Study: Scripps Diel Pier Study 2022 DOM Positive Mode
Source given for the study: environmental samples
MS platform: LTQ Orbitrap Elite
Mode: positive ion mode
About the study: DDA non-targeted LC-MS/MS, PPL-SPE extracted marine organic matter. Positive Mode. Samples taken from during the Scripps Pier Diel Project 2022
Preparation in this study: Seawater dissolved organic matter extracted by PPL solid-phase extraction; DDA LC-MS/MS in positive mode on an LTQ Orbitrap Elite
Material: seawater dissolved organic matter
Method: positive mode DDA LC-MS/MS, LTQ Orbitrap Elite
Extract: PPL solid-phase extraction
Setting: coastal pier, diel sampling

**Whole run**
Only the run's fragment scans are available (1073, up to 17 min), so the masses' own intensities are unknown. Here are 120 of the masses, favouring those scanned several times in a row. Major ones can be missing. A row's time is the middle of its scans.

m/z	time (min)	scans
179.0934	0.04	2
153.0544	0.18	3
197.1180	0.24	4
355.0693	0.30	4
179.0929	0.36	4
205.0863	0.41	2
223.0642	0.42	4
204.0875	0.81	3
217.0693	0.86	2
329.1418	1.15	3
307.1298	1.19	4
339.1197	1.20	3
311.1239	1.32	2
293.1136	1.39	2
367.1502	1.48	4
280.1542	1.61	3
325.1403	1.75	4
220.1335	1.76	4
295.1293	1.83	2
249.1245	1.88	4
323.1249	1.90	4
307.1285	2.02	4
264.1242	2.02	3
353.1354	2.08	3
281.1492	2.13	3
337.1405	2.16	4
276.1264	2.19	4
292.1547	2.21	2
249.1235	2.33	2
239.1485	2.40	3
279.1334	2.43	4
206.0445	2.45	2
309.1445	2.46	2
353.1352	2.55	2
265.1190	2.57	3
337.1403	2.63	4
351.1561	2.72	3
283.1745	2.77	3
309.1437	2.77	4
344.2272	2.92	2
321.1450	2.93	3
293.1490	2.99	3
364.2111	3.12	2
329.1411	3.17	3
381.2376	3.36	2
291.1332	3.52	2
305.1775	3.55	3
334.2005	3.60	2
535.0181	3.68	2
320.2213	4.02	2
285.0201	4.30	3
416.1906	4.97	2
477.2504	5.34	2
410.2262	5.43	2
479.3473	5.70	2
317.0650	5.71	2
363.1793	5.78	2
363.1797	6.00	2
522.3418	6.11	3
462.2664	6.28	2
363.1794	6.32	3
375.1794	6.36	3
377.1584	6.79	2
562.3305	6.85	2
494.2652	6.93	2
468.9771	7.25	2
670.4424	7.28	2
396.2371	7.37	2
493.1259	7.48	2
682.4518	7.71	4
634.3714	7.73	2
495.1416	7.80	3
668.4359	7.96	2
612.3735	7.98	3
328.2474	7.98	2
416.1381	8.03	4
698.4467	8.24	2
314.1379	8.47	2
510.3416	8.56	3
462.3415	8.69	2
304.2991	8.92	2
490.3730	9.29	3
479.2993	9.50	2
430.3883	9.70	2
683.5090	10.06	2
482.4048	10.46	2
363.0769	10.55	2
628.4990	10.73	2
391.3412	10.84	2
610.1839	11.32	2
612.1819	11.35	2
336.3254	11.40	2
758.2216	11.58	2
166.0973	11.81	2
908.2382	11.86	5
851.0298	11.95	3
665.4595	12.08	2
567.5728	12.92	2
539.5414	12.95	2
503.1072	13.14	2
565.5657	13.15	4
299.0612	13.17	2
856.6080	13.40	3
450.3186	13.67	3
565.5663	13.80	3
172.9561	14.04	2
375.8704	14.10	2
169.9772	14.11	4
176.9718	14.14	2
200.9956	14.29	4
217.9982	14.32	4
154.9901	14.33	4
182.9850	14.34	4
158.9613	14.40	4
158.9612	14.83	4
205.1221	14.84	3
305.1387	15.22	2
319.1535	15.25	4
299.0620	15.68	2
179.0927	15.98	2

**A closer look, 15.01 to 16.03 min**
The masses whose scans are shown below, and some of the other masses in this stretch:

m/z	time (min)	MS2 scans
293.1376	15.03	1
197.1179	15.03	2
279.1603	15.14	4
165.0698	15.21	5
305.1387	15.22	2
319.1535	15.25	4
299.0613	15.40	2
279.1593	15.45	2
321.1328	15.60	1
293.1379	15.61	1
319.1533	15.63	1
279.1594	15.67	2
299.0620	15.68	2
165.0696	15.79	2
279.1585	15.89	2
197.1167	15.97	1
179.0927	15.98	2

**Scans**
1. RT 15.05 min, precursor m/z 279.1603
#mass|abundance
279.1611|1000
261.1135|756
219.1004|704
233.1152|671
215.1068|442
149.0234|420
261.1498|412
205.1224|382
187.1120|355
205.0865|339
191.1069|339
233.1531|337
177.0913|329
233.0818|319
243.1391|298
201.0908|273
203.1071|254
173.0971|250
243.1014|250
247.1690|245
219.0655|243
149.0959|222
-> Reads as calcium adduct ion (CaC13H28O2Na+). Estimated probability 0.58.

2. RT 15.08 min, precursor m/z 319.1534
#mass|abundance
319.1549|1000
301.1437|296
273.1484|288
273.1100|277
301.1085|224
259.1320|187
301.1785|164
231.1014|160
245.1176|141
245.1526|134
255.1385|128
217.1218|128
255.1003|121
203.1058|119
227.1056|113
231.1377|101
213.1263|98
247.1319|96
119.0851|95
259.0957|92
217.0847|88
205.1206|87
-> Neutral losses: CH2O2 to 273.1484, C2H6O to 273.1100, C2H4O2 to 259.1320, C2H2O3 to 245.1526. Small ions: 119.0851 C9H11+.

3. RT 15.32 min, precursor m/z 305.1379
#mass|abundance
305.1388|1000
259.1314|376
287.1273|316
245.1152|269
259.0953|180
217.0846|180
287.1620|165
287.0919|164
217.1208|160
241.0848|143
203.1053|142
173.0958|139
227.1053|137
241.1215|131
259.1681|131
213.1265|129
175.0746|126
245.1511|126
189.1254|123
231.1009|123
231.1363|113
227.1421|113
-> Ion formula C17H21O5+; adduct and structure open. Estimated probability 1.00.
Peak assignments: m/z 173.0958 C12H13O+ | m/z 175.0746 C11H11O2+ | m/z 203.1053 C13H15O2+ | m/z 213.1265 C15H17O+ (C2H4O4 lost) | m/z 217.0846 C13H13O3+ (C4H8O2 lost) | m/z 217.1208 C14H17O2+ (C3H4O3 lost) | m/z 227.1053 C15H15O2+ (C2H6O3 lost) | m/z 227.1421 C16H19O+ (CH2O4 lost) | m/z 231.1009 C14H15O3+ (C3H6O2 lost) | m/z 231.1363 C15H19O2+ (C2H2O3 lost) | m/z 241.0848 C15H13O3+ | m/z 241.1215 C16H17O2+ (CH2O2 + H2O lost) | m/z 245.1152 C15H17O3+ (C2H4O2 lost) | m/z 259.0953 C15H15O4+ (C2H6O lost) | m/z 259.1314 C16H19O3+ (CH2O2 lost) | m/z 287.1273 C17H19O4+ (H2O lost) | m/z 305.1388 C17H21O5+ precursor

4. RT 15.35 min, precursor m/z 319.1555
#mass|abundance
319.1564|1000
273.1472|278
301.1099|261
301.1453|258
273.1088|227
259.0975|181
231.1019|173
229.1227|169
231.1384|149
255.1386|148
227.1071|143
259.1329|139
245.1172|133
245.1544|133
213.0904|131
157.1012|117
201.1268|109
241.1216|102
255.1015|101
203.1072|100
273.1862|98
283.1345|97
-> Neutral losses: H2O to 301.1453, C2H4O2 to 259.1329, CH2O2 + H2O to 255.1386, C2H2O3 to 245.1544.

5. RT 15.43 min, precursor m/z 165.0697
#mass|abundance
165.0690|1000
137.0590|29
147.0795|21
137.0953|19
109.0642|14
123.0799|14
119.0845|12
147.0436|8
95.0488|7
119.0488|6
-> Not annotated.

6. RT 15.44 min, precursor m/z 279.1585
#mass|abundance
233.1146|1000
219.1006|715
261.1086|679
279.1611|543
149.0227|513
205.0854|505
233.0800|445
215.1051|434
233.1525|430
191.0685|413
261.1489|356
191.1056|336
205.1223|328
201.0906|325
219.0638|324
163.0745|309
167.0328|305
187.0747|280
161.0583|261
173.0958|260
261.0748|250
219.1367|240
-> Ion formula C16H23O4+; adduct and structure open. Estimated probability 0.99.
Peak assignments: m/z 149.0227 C8H5O3+ | m/z 161.0583 C10H9O2+ | m/z 163.0745 C10H11O2+ | m/z 167.0328 C8H7O4+ | m/z 173.0958 C12H13O+ | m/z 191.0685 C11H11O3+ (C5H12O lost) | m/z 191.1056 C12H15O2+ (C4H8O2 lost) | m/z 201.0906 C13H13O2+ | m/z 205.0854 C12H13O3+ (C4H10O lost) | m/z 205.1223 C13H17O2+ (C3H6O2 lost) | m/z 215.1051 C14H15O2+ | m/z 219.1006 C13H15O3+ (C3H8O lost) | m/z 219.1367 C14H19O2+ (C2H4O2 lost) | m/z 233.1525 C15H21O2+ (CH2O2 lost) | m/z 279.1611 C16H23O4+ precursor

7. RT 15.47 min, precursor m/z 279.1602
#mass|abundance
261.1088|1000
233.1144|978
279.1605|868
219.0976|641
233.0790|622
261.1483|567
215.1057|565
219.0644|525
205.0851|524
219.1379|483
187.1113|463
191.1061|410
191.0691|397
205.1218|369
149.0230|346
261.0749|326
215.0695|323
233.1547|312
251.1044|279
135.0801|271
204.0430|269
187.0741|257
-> Reads as calcium adduct ion (CaC11H26N3ONa+). Estimated probability 0.57.

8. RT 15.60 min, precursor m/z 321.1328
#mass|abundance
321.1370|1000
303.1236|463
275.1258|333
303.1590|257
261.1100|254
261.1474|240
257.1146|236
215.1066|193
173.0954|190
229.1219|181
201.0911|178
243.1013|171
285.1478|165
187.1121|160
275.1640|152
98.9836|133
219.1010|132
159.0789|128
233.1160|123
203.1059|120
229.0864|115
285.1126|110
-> Neutral losses: CH2O2 to 275.1258, C2H4O2 to 261.1100, C6H10O5 to 159.0789.

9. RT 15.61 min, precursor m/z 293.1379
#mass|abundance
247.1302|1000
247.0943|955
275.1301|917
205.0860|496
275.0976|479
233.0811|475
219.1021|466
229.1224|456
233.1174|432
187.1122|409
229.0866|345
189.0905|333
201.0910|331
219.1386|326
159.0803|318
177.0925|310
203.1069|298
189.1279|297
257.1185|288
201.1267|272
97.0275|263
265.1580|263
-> Neutral losses: C2H6O to 247.0943, C2H4O2 to 233.1174, CH2O2 + H2O to 229.1224. Small ions: 97.0275 C5H5O2+.

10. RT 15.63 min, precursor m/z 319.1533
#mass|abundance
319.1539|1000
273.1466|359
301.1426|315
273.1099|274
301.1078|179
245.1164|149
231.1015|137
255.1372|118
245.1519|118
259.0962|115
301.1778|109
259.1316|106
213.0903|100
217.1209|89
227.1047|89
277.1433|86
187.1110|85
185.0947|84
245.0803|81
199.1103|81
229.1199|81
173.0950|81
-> C18H23O5+; most likely C18H22O5 as [M+H]+. No structure assigned. Estimated probability 0.79.
Peak assignments: m/z 173.0950 C12H13O+ | m/z 185.0947 C13H13O+ | m/z 187.1110 C13H15O+ | m/z 199.1103 C14H15O+ | m/z 213.0903 C14H13O2+ | m/z 217.1209 C14H17O2+ | m/z 227.1047 C15H15O2+ (C3H8O3 lost) | m/z 245.0803 C14H13O4+ (C4H10O lost) | m/z 245.1164 C15H17O3+ (C3H6O2 lost) | m/z 245.1519 C16H21O2+ (C2H2O3 lost) | m/z 255.1372 C17H19O2+ (CH2O2 + H2O lost) | m/z 259.0962 C15H15O4+ (C3H8O lost) | m/z 259.1316 C16H19O3+ (C2H4O2 lost) | m/z 273.1099 C16H17O4+ (C2H6O lost) | m/z 273.1466 C17H21O3+ (CH2O2 lost) | m/z 301.1426 C18H21O4+ (H2O lost) | m/z 319.1539 C18H23O5+ precursor

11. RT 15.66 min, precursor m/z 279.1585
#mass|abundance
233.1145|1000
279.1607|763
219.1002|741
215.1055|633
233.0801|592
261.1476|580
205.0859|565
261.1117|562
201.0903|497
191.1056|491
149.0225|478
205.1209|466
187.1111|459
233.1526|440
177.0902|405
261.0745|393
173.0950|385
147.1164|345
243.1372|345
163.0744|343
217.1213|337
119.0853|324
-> C16H23O4+; most likely C16H22O4 as [M+H]+. No structure assigned. Estimated probability 0.93.
Peak assignments: m/z 119.0853 C9H11+ | m/z 147.1164 C11H15+ | m/z 149.0225 C8H5O3+ | m/z 163.0744 C10H11O2+ | m/z 173.0950 C12H13O+ | m/z 177.0902 C11H13O2+ | m/z 187.1111 C13H15O+ (C3H8O3 lost) | m/z 191.1056 C12H15O2+ (C4H8O2 lost) | m/z 201.0903 C13H13O2+ | m/z 205.0859 C12H13O3+ (C4H10O lost) | m/z 205.1209 C13H17O2+ (C3H6O2 lost) | m/z 215.1055 C14H15O2+ | m/z 217.1213 C14H17O2+ (C2H6O2 lost) | m/z 219.1002 C13H15O3+ (C3H8O lost) | m/z 233.1526 C15H21O2+ (CH2O2 lost) | m/z 243.1372 C16H19O2+ (2 H2O lost) | m/z 261.1476 C16H21O3+ (H2O lost) | m/z 279.1607 C16H23O4+ precursor

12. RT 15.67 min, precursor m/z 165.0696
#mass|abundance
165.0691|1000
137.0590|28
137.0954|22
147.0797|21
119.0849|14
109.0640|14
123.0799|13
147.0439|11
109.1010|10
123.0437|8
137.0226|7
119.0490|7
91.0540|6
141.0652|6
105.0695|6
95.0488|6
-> No annotation.

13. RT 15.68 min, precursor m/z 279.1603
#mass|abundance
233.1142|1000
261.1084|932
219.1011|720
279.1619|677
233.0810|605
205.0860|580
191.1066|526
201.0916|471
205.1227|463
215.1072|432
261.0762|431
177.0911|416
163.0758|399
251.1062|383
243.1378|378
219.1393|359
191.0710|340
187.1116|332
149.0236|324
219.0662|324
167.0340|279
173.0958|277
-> Neutral losses: 2 H2O to 243.1378, C2H4O2 to 219.1393.

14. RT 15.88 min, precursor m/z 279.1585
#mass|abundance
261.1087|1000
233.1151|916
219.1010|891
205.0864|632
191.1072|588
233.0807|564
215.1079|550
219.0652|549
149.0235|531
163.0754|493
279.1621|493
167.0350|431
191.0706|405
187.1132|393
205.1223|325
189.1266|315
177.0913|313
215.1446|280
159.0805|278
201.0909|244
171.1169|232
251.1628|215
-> Ion formula C16H23O4+; adduct and structure open. A better scan would help confirm this.

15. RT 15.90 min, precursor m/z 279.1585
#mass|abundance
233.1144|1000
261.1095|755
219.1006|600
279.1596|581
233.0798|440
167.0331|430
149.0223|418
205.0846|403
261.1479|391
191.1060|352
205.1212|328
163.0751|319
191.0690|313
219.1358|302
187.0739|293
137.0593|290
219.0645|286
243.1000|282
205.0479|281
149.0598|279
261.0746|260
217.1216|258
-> Ion formula C16H23O4+; adduct and structure open. Estimated probability 0.98.
Peak assignments: m/z 137.0593 C8H9O2+ | m/z 149.0223 C8H5O3+ | m/z 149.0598 C9H9O2+ | m/z 163.0751 C10H11O2+ | m/z 167.0331 C8H7O4+ | m/z 191.0690 C11H11O3+ (C5H12O lost) | m/z 191.1060 C12H15O2+ (C4H8O2 lost) | m/z 205.0846 C12H13O3+ (C4H10O lost) | m/z 205.1212 C13H17O2+ (C3H6O2 lost) | m/z 217.1216 C14H17O2+ (C2H6O2 lost) | m/z 219.1006 C13H15O3+ (C3H8O lost) | m/z 261.1479 C16H21O3+ (H2O lost) | m/z 279.1596 C16H23O4+ precursor

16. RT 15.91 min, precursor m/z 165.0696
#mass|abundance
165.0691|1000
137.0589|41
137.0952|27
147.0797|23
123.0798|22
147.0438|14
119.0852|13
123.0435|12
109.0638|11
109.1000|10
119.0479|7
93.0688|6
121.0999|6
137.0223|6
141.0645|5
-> Unknown.

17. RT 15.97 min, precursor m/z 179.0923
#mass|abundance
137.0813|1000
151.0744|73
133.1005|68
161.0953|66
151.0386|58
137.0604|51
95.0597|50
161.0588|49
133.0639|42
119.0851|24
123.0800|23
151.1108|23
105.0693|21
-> Candidate ion formulas, none certain: C8H11N4O+, score 0.74. If C8H11N4O+: fragment formulas: 137.0813 C6H9N4+, 95.0597 C5H7N2+. Neutral losses: C2H2O to 137.0813.

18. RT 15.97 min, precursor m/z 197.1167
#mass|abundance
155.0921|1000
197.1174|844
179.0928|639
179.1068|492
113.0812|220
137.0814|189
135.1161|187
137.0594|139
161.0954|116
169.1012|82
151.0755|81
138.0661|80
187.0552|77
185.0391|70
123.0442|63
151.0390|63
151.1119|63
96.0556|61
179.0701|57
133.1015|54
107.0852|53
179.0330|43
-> Ion formula C11H17O3+; adduct and structure open. A better scan would help confirm this.

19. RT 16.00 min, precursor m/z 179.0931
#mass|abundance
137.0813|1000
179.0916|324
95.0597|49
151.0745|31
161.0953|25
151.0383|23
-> Tentative composition C8H11N4O+. Estimated probability 0.82.
Peak assignments: m/z 95.0597 C5H7N2+ (C3H4N2O lost) | m/z 137.0813 C6H9N4+ (C2H2O lost) | m/z 179.0916 C8H11N4O+ precursor

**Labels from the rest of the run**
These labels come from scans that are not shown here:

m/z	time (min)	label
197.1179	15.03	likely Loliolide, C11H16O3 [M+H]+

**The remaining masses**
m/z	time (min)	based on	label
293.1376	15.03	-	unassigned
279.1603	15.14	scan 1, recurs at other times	probably a calcium adduct ion (perhaps background, or a peak's tail)
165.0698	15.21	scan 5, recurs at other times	unassigned (perhaps background, or a peak's tail)
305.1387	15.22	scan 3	C17H21O5+
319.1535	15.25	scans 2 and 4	unassigned
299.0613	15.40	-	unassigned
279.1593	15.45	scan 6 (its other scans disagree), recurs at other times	C16H23O4+ (perhaps background, or a peak's tail)
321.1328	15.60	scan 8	unassigned
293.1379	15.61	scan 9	unassigned
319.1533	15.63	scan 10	probably C18H22O5 [M+H]+
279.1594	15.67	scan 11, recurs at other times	probably C16H22O4 [M+H]+ (perhaps background, or a peak's tail)
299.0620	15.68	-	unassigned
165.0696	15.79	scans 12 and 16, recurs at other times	unassigned (perhaps background, or a peak's tail)
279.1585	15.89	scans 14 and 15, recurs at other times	probably C16H23O4+ (perhaps background, or a peak's tail)
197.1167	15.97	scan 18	probably C11H17O3+
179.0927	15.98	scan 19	tentatively C8H11N4O+